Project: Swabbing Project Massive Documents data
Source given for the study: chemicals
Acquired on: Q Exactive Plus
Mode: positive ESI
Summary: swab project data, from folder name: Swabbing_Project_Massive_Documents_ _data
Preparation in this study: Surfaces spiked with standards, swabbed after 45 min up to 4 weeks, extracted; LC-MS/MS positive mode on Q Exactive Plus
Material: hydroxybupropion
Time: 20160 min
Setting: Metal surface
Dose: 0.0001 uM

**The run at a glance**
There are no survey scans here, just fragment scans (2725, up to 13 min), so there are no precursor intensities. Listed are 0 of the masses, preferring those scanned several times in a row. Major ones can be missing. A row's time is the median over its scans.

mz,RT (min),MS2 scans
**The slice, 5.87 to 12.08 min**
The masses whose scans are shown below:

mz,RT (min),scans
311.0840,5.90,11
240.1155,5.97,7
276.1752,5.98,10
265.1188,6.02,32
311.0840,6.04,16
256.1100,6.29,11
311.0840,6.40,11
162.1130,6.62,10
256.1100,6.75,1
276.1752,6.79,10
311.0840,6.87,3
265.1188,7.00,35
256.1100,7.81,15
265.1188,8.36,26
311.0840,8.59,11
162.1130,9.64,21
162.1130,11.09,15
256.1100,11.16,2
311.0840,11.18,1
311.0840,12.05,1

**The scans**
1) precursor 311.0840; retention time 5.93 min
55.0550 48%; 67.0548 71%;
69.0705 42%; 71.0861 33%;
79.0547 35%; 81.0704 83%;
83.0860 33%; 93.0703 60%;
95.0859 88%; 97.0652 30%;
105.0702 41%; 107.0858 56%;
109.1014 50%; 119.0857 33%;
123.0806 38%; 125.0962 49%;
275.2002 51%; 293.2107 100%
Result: Small ions: 119.0857 C9H11+, 109.1014 C8H13+, 107.0858 C8H11+, 105.0702 C8H9+, 95.0859 C7H11+, 93.0703 C7H9+, 83.0860 C6H11+, 81.0704 C6H9+, 79.0547 C6H7+, 71.0861 C5H11+, 69.0705 C5H9+, 67.0548 C5H7+, 55.0550 C4H7+.

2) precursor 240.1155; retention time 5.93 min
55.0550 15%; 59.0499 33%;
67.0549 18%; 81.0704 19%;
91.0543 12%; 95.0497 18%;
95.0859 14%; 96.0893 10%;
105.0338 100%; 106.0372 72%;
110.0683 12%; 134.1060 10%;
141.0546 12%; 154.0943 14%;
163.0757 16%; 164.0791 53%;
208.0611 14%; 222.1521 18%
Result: Small ions: 95.0859 C7H11+, 91.0543 C7H7+, 81.0704 C6H9+, 67.0549 C5H7+, 59.0499 C3H7O+, 55.0550 C4H7+.

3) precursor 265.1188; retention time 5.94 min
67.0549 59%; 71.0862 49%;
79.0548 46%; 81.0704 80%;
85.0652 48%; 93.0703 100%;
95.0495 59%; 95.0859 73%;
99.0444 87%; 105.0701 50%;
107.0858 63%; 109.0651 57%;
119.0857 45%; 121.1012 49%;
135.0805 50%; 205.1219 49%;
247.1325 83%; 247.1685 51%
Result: Tentative composition C13H17N2O4+. This scan alone may not settle the call. Estimated probability 0.85.
Chance of each structure for C13H16N2O4 [M+H]+:
  Phenylacetylglutamine, NC(=O)CCC(NC(=O)Cc1ccccc1)C(=O)O: 18%
  something else: 82%
Peak formulas, by exact mass:
  67.0549 = C5H7+ (C8H10N2O4 lost)
  71.0862 = C5H11+ (C8H6N2O4 lost)
  79.0548 = C6H7+ (C7H10N2O4 lost)
  81.0704 = C6H9+ (C7H8N2O4 lost)
  85.0652 = C5H9O+ (C8H8N2O3 lost)
  93.0703 = C7H9+ (C6H8N2O4 lost)
  95.0495 = C6H7O+ (C7H10N2O3 lost)
  95.0859 = C7H11+ (C6H6N2O4 lost)
  99.0444 = C5H7O2+ (C8H10N2O2 lost)
  105.0701 = C8H9+ (C5H8N2O4 lost)
  107.0858 = C8H11+ (C5H6N2O4 lost)
  109.0651 = C7H9O+ (C6H8N2O3 lost)
  119.0857 = C9H11+ (C4H6N2O4 lost)

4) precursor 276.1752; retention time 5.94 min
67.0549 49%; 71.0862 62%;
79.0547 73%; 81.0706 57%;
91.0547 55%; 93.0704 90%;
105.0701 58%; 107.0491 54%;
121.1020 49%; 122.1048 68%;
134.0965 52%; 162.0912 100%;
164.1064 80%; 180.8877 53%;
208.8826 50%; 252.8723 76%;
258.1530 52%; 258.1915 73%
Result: Tentative composition C20H22N+. This scan alone may not settle the call.

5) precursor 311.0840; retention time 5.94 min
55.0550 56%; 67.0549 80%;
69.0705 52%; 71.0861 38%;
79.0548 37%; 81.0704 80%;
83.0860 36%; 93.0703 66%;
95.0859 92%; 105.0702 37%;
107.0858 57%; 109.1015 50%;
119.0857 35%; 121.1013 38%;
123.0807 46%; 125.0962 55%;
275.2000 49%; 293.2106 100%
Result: Small ions: 119.0857 C9H11+, 109.1015 C8H13+, 107.0858 C8H11+, 105.0702 C8H9+, 95.0859 C7H11+, 93.0703 C7H9+, 83.0860 C6H11+, 81.0704 C6H9+, 79.0548 C6H7+, 71.0861 C5H11+, 69.0705 C5H9+, 67.0549 C5H7+, 55.0550 C4H7+.

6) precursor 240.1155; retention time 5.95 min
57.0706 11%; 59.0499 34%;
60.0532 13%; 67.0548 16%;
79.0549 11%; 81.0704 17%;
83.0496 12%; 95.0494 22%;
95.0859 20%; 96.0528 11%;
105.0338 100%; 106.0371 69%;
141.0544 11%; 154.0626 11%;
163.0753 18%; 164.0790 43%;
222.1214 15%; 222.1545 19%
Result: Small ions: 95.0859 C7H11+, 81.0704 C6H9+, 79.0549 C6H7+, 67.0548 C5H7+, 59.0499 C3H7O+, 57.0706 C4H9+.

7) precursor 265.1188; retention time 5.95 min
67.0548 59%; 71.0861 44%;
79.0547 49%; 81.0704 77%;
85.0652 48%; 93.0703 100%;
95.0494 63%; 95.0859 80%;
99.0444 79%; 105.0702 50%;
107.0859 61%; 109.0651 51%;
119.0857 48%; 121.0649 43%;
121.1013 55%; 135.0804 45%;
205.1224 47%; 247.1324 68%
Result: Tentative composition C13H17N2O4+. This scan alone may not settle the call. Estimated probability 0.85.
Chance of each structure for C13H16N2O4 [M+H]+:
  Phenylacetylglutamine, NC(=O)CCC(NC(=O)Cc1ccccc1)C(=O)O: 18%
  something else: 82%
Peak formulas, by exact mass:
  67.0548 = C5H7+ (C8H10N2O4 lost)
  71.0861 = C5H11+ (C8H6N2O4 lost)
  79.0547 = C6H7+ (C7H10N2O4 lost)
  81.0704 = C6H9+ (C7H8N2O4 lost)
  85.0652 = C5H9O+ (C8H8N2O3 lost)
  93.0703 = C7H9+ (C6H8N2O4 lost)
  95.0494 = C6H7O+ (C7H10N2O3 lost)
  95.0859 = C7H11+ (C6H6N2O4 lost)
  99.0444 = C5H7O2+ (C8H10N2O2 lost)
  105.0702 = C8H9+ (C5H8N2O4 lost)
  107.0859 = C8H11+ (C5H6N2O4 lost)
  109.0651 = C7H9O+ (C6H8N2O3 lost)
  119.0857 = C9H11+ (C4H6N2O4 lost)
  121.0649 = C8H9O+ (C5H8N2O3 lost)

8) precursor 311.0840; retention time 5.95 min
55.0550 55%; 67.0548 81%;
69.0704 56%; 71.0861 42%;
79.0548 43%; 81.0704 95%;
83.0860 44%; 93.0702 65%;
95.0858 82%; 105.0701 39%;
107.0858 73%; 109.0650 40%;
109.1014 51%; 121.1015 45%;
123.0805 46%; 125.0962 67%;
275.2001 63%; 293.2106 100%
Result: Small ions: 109.1014 C8H13+, 107.0858 C8H11+, 105.0701 C8H9+, 95.0858 C7H11+, 93.0702 C7H9+, 83.0860 C6H11+, 81.0704 C6H9+, 79.0548 C6H7+, 71.0861 C5H11+, 69.0704 C5H9+, 67.0548 C5H7+, 55.0550 C4H7+.

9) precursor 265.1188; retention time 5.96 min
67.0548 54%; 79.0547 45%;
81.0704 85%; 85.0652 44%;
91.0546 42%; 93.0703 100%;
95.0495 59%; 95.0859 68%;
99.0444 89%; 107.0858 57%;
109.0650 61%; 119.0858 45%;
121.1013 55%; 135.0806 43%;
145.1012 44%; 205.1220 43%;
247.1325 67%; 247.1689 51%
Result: Tentative composition C13H17N2O4+. This scan alone may not settle the call. Estimated probability 0.85.
Chance of each structure for C13H16N2O4 [M+H]+:
  Phenylacetylglutamine, NC(=O)CCC(NC(=O)Cc1ccccc1)C(=O)O: 18%
  something else: 82%
Peak formulas, by exact mass:
  67.0548 = C5H7+ (C8H10N2O4 lost)
  79.0547 = C6H7+ (C7H10N2O4 lost)
  81.0704 = C6H9+ (C7H8N2O4 lost)
  85.0652 = C5H9O+ (C8H8N2O3 lost)
  91.0546 = C7H7+ (C6H10N2O4 lost)
  93.0703 = C7H9+ (C6H8N2O4 lost)
  95.0495 = C6H7O+ (C7H10N2O3 lost)
  95.0859 = C7H11+ (C6H6N2O4 lost)
  99.0444 = C5H7O2+ (C8H10N2O2 lost)
  107.0858 = C8H11+ (C5H6N2O4 lost)
  109.0650 = C7H9O+ (C6H8N2O3 lost)
  119.0858 = C9H11+ (C4H6N2O4 lost)
  145.1012 = C11H13+ (C2H4N2O4 lost)

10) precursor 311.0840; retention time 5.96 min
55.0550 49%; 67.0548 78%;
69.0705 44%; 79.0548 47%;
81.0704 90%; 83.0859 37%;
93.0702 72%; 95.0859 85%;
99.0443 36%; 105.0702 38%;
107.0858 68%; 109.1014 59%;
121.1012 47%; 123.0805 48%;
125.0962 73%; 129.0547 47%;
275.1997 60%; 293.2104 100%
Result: Small ions: 109.1014 C8H13+, 107.0858 C8H11+, 105.0702 C8H9+, 95.0859 C7H11+, 93.0702 C7H9+, 83.0859 C6H11+, 81.0704 C6H9+, 79.0548 C6H7+, 69.0705 C5H9+, 67.0548 C5H7+, 55.0550 C4H7+.

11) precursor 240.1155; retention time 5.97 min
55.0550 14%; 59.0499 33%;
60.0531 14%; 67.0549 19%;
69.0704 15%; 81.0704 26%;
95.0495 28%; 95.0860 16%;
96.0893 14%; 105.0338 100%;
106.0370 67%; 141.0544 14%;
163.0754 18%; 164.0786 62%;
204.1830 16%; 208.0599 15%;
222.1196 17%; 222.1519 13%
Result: Small ions: 95.0860 C7H11+, 81.0704 C6H9+, 69.0704 C5H9+, 67.0549 C5H7+, 59.0499 C3H7O+, 55.0550 C4H7+.

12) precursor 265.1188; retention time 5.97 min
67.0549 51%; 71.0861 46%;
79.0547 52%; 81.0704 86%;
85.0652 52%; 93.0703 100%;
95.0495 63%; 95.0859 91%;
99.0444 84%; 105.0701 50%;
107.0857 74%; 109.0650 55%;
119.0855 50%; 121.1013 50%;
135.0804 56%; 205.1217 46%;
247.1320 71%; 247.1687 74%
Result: Tentative composition C13H17N2O4+. This scan alone may not settle the call. Estimated probability 0.85.
Chance of each structure for C13H16N2O4 [M+H]+:
  Phenylacetylglutamine, NC(=O)CCC(NC(=O)Cc1ccccc1)C(=O)O: 18%
  something else: 82%
Peak formulas, by exact mass:
  67.0549 = C5H7+ (C8H10N2O4 lost)
  71.0861 = C5H11+ (C8H6N2O4 lost)
  79.0547 = C6H7+ (C7H10N2O4 lost)
  81.0704 = C6H9+ (C7H8N2O4 lost)
  85.0652 = C5H9O+ (C8H8N2O3 lost)
  93.0703 = C7H9+ (C6H8N2O4 lost)
  95.0495 = C6H7O+ (C7H10N2O3 lost)
  95.0859 = C7H11+ (C6H6N2O4 lost)
  99.0444 = C5H7O2+ (C8H10N2O2 lost)
  105.0701 = C8H9+ (C5H8N2O4 lost)
  107.0857 = C8H11+ (C5H6N2O4 lost)
  109.0650 = C7H9O+ (C6H8N2O3 lost)
  119.0855 = C9H11+ (C4H6N2O4 lost)

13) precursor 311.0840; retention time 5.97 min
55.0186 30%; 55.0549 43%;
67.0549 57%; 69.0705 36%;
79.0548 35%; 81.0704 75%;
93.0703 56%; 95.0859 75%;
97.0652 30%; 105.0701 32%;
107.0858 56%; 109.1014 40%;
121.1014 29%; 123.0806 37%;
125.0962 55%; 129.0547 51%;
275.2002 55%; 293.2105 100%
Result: Small ions: 109.1014 C8H13+, 107.0858 C8H11+, 105.0701 C8H9+, 95.0859 C7H11+, 93.0703 C7H9+, 81.0704 C6H9+, 79.0548 C6H7+, 69.0705 C5H9+, 67.0549 C5H7+, 55.0549 C4H7+, 55.0186 C3H3O+.

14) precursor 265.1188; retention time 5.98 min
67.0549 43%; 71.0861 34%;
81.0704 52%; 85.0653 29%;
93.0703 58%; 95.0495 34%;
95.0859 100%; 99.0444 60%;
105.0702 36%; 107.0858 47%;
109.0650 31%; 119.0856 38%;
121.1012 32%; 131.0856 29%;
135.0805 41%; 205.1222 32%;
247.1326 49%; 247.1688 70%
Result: Tentative composition C13H17N2O4+. This scan alone may not settle the call. Estimated probability 0.85.
Chance of each structure for C13H16N2O4 [M+H]+:
  Phenylacetylglutamine, NC(=O)CCC(NC(=O)Cc1ccccc1)C(=O)O: 18%
  something else: 82%
Peak formulas, by exact mass:
  67.0549 = C5H7+ (C8H10N2O4 lost)
  71.0861 = C5H11+ (C8H6N2O4 lost)
  81.0704 = C6H9+ (C7H8N2O4 lost)
  85.0653 = C5H9O+ (C8H8N2O3 lost)
  93.0703 = C7H9+ (C6H8N2O4 lost)
  95.0495 = C6H7O+ (C7H10N2O3 lost)
  95.0859 = C7H11+ (C6H6N2O4 lost)
  99.0444 = C5H7O2+ (C8H10N2O2 lost)
  105.0702 = C8H9+ (C5H8N2O4 lost)
  107.0858 = C8H11+ (C5H6N2O4 lost)
  109.0650 = C7H9O+ (C6H8N2O3 lost)
  119.0856 = C9H11+ (C4H6N2O4 lost)
  131.0856 = C10H11+ (C3H6N2O4 lost)

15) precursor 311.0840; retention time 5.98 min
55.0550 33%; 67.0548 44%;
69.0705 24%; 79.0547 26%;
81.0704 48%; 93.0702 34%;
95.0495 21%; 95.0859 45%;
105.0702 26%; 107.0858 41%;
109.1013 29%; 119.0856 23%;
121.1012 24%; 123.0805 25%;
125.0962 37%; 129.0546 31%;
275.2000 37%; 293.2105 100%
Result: Small ions: 119.0856 C9H11+, 109.1013 C8H13+, 107.0858 C8H11+, 105.0702 C8H9+, 95.0859 C7H11+, 93.0702 C7H9+, 81.0704 C6H9+, 79.0547 C6H7+, 69.0705 C5H9+, 67.0548 C5H7+, 55.0550 C4H7+.

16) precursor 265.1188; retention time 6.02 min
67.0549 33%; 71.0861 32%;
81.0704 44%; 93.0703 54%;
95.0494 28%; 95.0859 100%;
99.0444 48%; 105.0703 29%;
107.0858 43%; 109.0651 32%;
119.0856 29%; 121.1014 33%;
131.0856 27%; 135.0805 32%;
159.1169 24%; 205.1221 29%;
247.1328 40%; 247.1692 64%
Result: Tentative composition C13H17N2O4+. This scan alone may not settle the call. Estimated probability 0.85.
Chance of each structure for C13H16N2O4 [M+H]+:
  Phenylacetylglutamine, NC(=O)CCC(NC(=O)Cc1ccccc1)C(=O)O: 18%
  something else: 82%
Peak formulas, by exact mass:
  67.0549 = C5H7+ (C8H10N2O4 lost)
  71.0861 = C5H11+ (C8H6N2O4 lost)
  81.0704 = C6H9+ (C7H8N2O4 lost)
  93.0703 = C7H9+ (C6H8N2O4 lost)
  95.0494 = C6H7O+ (C7H10N2O3 lost)
  95.0859 = C7H11+ (C6H6N2O4 lost)
  99.0444 = C5H7O2+ (C8H10N2O2 lost)
  105.0703 = C8H9+ (C5H8N2O4 lost)
  107.0858 = C8H11+ (C5H6N2O4 lost)
  109.0651 = C7H9O+ (C6H8N2O3 lost)
  119.0856 = C9H11+ (C4H6N2O4 lost)
  131.0856 = C10H11+ (C3H6N2O4 lost)
  159.1169 = C12H15+ (CH2N2O4 lost)

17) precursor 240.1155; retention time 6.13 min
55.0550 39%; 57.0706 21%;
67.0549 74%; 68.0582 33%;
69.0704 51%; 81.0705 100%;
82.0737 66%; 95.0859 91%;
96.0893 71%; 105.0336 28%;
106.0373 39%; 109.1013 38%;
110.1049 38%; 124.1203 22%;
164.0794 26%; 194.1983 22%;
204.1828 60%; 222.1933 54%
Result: Small ions: 109.1013 C8H13+, 95.0859 C7H11+, 81.0705 C6H9+, 69.0704 C5H9+, 67.0549 C5H7+, 57.0706 C4H9+, 55.0550 C4H7+. Ranked ion formulas (unconfirmed): C13H19ClNO+, score 0.28.

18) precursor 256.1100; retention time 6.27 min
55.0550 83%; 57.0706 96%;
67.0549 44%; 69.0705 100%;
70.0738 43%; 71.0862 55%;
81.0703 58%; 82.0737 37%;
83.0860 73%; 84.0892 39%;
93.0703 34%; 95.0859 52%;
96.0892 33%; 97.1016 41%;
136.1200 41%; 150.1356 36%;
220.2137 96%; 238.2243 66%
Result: Tentative composition C13H19ClNO2+. This scan alone may not settle the call. Estimated probability 0.72.
Peak formulas, by exact mass:
  55.0550 = C4H7+
  57.0706 = C4H9+ (C9H10ClNO2 lost)
  67.0549 = C5H7+ (C8H12ClNO2 lost)
  69.0705 = C5H9+ (C8H10ClNO2 lost)
  71.0862 = C5H11+ (C8H8ClNO2 lost)
  81.0703 = C6H9+ (C7H10ClNO2 lost)
  83.0860 = C6H11+ (C7H8ClNO2 lost)
  93.0703 = C7H9+ (C6H10ClNO2 lost)
  95.0859 = C7H11+ (C6H8ClNO2 lost)
  97.1016 = C7H13+ (C6H6ClNO2 lost)

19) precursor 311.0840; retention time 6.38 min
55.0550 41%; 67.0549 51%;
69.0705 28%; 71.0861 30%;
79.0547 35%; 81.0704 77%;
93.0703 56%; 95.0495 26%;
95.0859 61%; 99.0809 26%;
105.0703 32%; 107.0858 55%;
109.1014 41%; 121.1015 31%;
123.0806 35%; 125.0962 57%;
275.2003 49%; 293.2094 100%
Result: Small ions: 109.1014 C8H13+, 107.0858 C8H11+, 105.0703 C8H9+, 95.0859 C7H11+, 93.0703 C7H9+, 81.0704 C6H9+, 79.0547 C6H7+, 71.0861 C5H11+, 69.0705 C5H9+, 67.0549 C5H7+, 55.0550 C4H7+.

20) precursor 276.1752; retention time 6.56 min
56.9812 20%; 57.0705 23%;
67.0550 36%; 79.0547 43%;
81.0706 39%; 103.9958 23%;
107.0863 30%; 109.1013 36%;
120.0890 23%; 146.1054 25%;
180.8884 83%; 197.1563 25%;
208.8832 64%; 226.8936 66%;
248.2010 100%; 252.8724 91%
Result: Tentative composition C20H22N+. This scan alone may not settle the call.

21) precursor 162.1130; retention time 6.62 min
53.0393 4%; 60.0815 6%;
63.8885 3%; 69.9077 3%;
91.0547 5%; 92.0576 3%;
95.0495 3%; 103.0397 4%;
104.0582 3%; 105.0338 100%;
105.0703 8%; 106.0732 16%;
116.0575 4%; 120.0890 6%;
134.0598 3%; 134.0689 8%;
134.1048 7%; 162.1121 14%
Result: Composition C7H16NO3+; not identified further. This scan alone may not settle the call. Much of the strong signal is not assigned to this ion.

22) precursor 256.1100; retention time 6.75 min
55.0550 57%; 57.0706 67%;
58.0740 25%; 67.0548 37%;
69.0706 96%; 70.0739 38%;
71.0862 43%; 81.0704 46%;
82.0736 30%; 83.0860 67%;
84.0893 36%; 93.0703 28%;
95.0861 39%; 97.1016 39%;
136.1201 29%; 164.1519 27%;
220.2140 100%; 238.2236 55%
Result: Tentative composition C13H19ClNO2+. This scan alone may not settle the call. Estimated probability 0.77.
Peak formulas, by exact mass:
  55.0550 = C4H7+
  57.0706 = C4H9+ (C9H10ClNO2 lost)
  67.0548 = C5H7+ (C8H12ClNO2 lost)
  69.0706 = C5H9+ (C8H10ClNO2 lost)
  71.0862 = C5H11+ (C8H8ClNO2 lost)
  81.0704 = C6H9+ (C7H10ClNO2 lost)
  83.0860 = C6H11+ (C7H8ClNO2 lost)
  93.0703 = C7H9+ (C6H10ClNO2 lost)
  95.0861 = C7H11+ (C6H8ClNO2 lost)
  97.1016 = C7H13+ (C6H6ClNO2 lost)

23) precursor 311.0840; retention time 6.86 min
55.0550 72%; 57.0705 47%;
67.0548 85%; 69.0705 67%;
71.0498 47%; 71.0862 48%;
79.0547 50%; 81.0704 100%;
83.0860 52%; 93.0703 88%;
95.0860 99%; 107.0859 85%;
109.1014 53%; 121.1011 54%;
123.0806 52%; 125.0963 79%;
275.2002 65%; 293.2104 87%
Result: Small ions: 109.1014 C8H13+, 107.0859 C8H11+, 95.0860 C7H11+, 93.0703 C7H9+, 83.0860 C6H11+, 81.0704 C6H9+, 79.0547 C6H7+, 71.0862 C5H11+, 71.0498 C4H7O+, 69.0705 C5H9+, 67.0548 C5H7+, 57.0705 C4H9+, 55.0550 C4H7+. Ranked ion formulas (unconfirmed): C18H16O3P+, score 0.40; C19H16ClO2+, score 0.36.

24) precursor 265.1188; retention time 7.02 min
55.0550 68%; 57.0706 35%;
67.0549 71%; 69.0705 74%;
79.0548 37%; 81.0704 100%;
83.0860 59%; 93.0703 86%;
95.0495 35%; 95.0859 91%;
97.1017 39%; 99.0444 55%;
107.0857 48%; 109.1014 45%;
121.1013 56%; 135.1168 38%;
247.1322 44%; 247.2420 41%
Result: Composition C13H17N2O4+; not identified further. This scan alone may not settle the call. Estimated probability 0.93.
Peak formulas, by exact mass:
  55.0550 = C4H7+
  57.0706 = C4H9+
  67.0549 = C5H7+ (C8H10N2O4 lost)
  69.0705 = C5H9+ (C8H8N2O4 lost)
  79.0548 = C6H7+ (C7H10N2O4 lost)
  81.0704 = C6H9+ (C7H8N2O4 lost)
  83.0860 = C6H11+ (C7H6N2O4 lost)
  93.0703 = C7H9+ (C6H8N2O4 lost)
  95.0495 = C6H7O+ (C7H10N2O3 lost)
  95.0859 = C7H11+ (C6H6N2O4 lost)
  97.1017 = C7H13+ (C6H4N2O4 lost)
  99.0444 = C5H7O2+ (C8H10N2O2 lost)
  107.0857 = C8H11+ (C5H6N2O4 lost)
  109.1014 = C8H13+ (C5H4N2O4 lost)
  135.1168 = C10H15+ (C3H2N2O4 lost)

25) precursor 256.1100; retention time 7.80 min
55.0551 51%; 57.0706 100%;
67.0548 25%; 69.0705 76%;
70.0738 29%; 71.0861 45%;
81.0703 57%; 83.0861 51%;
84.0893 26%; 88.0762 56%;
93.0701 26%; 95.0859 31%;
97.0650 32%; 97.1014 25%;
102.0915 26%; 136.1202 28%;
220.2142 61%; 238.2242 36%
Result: Ion C13H19ClNO2+, likely [M+H]+ of C13H18ClNO2; structure open. This scan alone may not settle the call. Estimated probability 0.71.
Peak formulas, by exact mass:
  55.0551 = C4H7+
  57.0706 = C4H9+ (C9H10ClNO2 lost)
  67.0548 = C5H7+ (C8H12ClNO2 lost)
  69.0705 = C5H9+ (C8H10ClNO2 lost)
  71.0861 = C5H11+ (C8H8ClNO2 lost)
  81.0703 = C6H9+ (C7H10ClNO2 lost)
  83.0861 = C6H11+ (C7H8ClNO2 lost)
  88.0762 = C4H10NO+ (C9H9ClO lost)
  93.0701 = C7H9+ (C6H10ClNO2 lost)
  95.0859 = C7H11+ (C6H8ClNO2 lost)
  97.0650 = C6H9O+ (C7H10ClNO lost)
  97.1014 = C7H13+ (C6H6ClNO2 lost)
  102.0915 = C5H12NO+ (C8H7ClO lost)

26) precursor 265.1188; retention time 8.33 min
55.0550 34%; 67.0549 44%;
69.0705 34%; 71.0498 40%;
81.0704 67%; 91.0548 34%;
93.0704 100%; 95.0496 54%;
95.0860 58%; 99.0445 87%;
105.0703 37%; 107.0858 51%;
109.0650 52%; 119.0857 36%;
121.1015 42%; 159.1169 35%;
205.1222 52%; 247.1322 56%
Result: Likely Phenylacetylglutamine, NC(=O)CCC(NC(=O)Cc1ccccc1)C(=O)O (C13H16N2O4, [M+H]+). Estimated probability 0.75. Likely class: Carboxylic acids and derivatives. This scan alone may not settle the call.
Chance of each structure for C13H16N2O4 [M+H]+:
  Phenylacetylglutamine, NC(=O)CCC(NC(=O)Cc1ccccc1)C(=O)O: 75%
  something else: 25%
Peak formulas, by exact mass:
  55.0550 = C4H7+
  67.0549 = C5H7+ (C8H10N2O4 lost)
  69.0705 = C5H9+ (C8H8N2O4 lost)
  71.0498 = C4H7O+ (C9H10N2O3 lost)
  81.0704 = C6H9+ (C7H8N2O4 lost)
  91.0548 = C7H7+ benzyl/tropylium
  93.0704 = C7H9+ (C6H8N2O4 lost)
  95.0496 = C6H7O+ (C7H10N2O3 lost)
  95.0860 = C7H11+ (C6H6N2O4 lost)
  99.0445 = C5H7O2+ (C8H10N2O2 lost)
  105.0703 = C8H9+ (C5H8N2O4 lost)
  107.0858 = C8H11+ (C5H6N2O4 lost)
  109.0650 = C7H9O+ (C6H8N2O3 lost)
  119.0857 = C9H11+ (C4H6N2O4 lost)
  159.1169 = C12H15+ (CH2N2O4 lost)

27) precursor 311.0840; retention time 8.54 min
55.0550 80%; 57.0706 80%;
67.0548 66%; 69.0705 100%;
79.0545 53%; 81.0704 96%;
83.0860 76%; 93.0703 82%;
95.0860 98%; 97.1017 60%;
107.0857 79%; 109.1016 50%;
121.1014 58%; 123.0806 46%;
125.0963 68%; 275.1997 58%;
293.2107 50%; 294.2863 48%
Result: Small ions: 109.1016 C8H13+, 107.0857 C8H11+, 97.1017 C7H13+, 95.0860 C7H11+, 93.0703 C7H9+, 83.0860 C6H11+, 81.0704 C6H9+, 79.0545 C6H7+, 69.0705 C5H9+, 67.0548 C5H7+, 57.0706 C4H9+, 55.0550 C4H7+. Ranked ion formulas (unconfirmed): C18H16O3P+, score 0.37; C19H16ClO2+, score 0.36.

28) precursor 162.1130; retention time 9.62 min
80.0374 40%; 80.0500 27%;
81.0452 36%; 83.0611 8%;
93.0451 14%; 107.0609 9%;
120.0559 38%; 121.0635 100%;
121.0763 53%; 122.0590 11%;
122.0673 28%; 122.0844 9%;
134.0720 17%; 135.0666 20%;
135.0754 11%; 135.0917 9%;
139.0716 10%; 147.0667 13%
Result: Composition C7H16NO3+; not identified further. This scan alone may not settle the call. Much of the strong signal is not assigned to this ion.

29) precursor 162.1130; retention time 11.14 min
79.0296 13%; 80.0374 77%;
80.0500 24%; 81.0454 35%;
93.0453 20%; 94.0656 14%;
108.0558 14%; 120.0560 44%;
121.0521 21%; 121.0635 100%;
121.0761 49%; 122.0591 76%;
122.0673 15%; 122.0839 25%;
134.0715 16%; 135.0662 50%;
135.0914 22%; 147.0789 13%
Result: Composition C7H16NO3+; not identified further. This scan alone may not settle the call. Much of the strong signal is not assigned to this ion.

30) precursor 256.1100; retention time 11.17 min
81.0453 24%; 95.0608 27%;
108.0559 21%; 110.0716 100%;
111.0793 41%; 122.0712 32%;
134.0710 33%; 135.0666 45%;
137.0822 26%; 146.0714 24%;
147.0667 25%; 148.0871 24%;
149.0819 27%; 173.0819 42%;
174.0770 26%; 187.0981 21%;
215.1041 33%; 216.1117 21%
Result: Small ions: 95.0608 C5H7N2+, 81.0453 C4H5N2+.

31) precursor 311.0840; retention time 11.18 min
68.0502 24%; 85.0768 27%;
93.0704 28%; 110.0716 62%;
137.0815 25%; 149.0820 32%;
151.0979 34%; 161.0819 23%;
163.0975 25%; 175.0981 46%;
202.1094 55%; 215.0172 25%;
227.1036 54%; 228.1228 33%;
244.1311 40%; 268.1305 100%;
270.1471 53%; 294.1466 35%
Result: Small ions: 93.0704 C7H9+, 85.0768 C4H9N2+, 68.0502 C4H6N+.

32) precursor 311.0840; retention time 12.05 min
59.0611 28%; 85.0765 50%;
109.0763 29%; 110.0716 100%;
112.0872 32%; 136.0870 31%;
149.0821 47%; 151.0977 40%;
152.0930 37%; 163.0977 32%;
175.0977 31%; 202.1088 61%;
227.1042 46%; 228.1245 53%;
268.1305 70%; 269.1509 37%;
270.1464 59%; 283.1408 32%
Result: Small ions: 109.0763 C6H9N2+, 85.0765 C4H9N2+, 59.0611 C2H7N2+.

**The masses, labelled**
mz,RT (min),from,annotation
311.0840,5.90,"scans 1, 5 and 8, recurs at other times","no label (perhaps background, or a peak's tail)"
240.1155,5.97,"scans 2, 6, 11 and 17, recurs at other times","no label (perhaps background, or a peak's tail)"
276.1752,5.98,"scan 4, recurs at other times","tentatively C20H22N+ (perhaps background, or a peak's tail)"
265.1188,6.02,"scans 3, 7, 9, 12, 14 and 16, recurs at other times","tentatively C13H17N2O4+ (perhaps background, or a peak's tail)"
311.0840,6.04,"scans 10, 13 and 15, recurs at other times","no label (perhaps background, or a peak's tail)"
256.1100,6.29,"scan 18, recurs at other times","tentatively C13H19ClNO2+ (perhaps background, or a peak's tail)"
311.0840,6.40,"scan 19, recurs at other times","no label (perhaps background, or a peak's tail)"
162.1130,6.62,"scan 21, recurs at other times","probably C7H16NO3+ (the spectrum may be mixed) (perhaps background, or a peak's tail)"
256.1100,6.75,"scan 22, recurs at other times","tentatively C13H19ClNO2+ (perhaps background, or a peak's tail)"
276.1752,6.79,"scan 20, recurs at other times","tentatively C20H22N+ (perhaps background, or a peak's tail)"
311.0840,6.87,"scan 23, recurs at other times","no label (perhaps background, or a peak's tail)"
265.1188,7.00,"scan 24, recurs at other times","probably C13H17N2O4+ (perhaps background, or a peak's tail)"
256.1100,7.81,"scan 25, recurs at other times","probably C13H18ClNO2 [M+H]+ (perhaps background, or a peak's tail)"
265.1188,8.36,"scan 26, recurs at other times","likely Phenylacetylglutamine, C13H16N2O4 [M+H]+ (perhaps background, or a peak's tail)"
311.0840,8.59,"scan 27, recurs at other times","no label (perhaps background, or a peak's tail)"
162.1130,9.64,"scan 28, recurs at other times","probably C7H16NO3+ (the spectrum may be mixed) (perhaps background, or a peak's tail)"
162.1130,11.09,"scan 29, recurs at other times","probably C7H16NO3+ (the spectrum may be mixed) (perhaps background, or a peak's tail)"
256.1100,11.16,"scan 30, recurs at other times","no label (perhaps background, or a peak's tail)"
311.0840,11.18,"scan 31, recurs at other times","no label (perhaps background, or a peak's tail)"
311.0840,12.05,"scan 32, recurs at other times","no label (perhaps background, or a peak's tail)"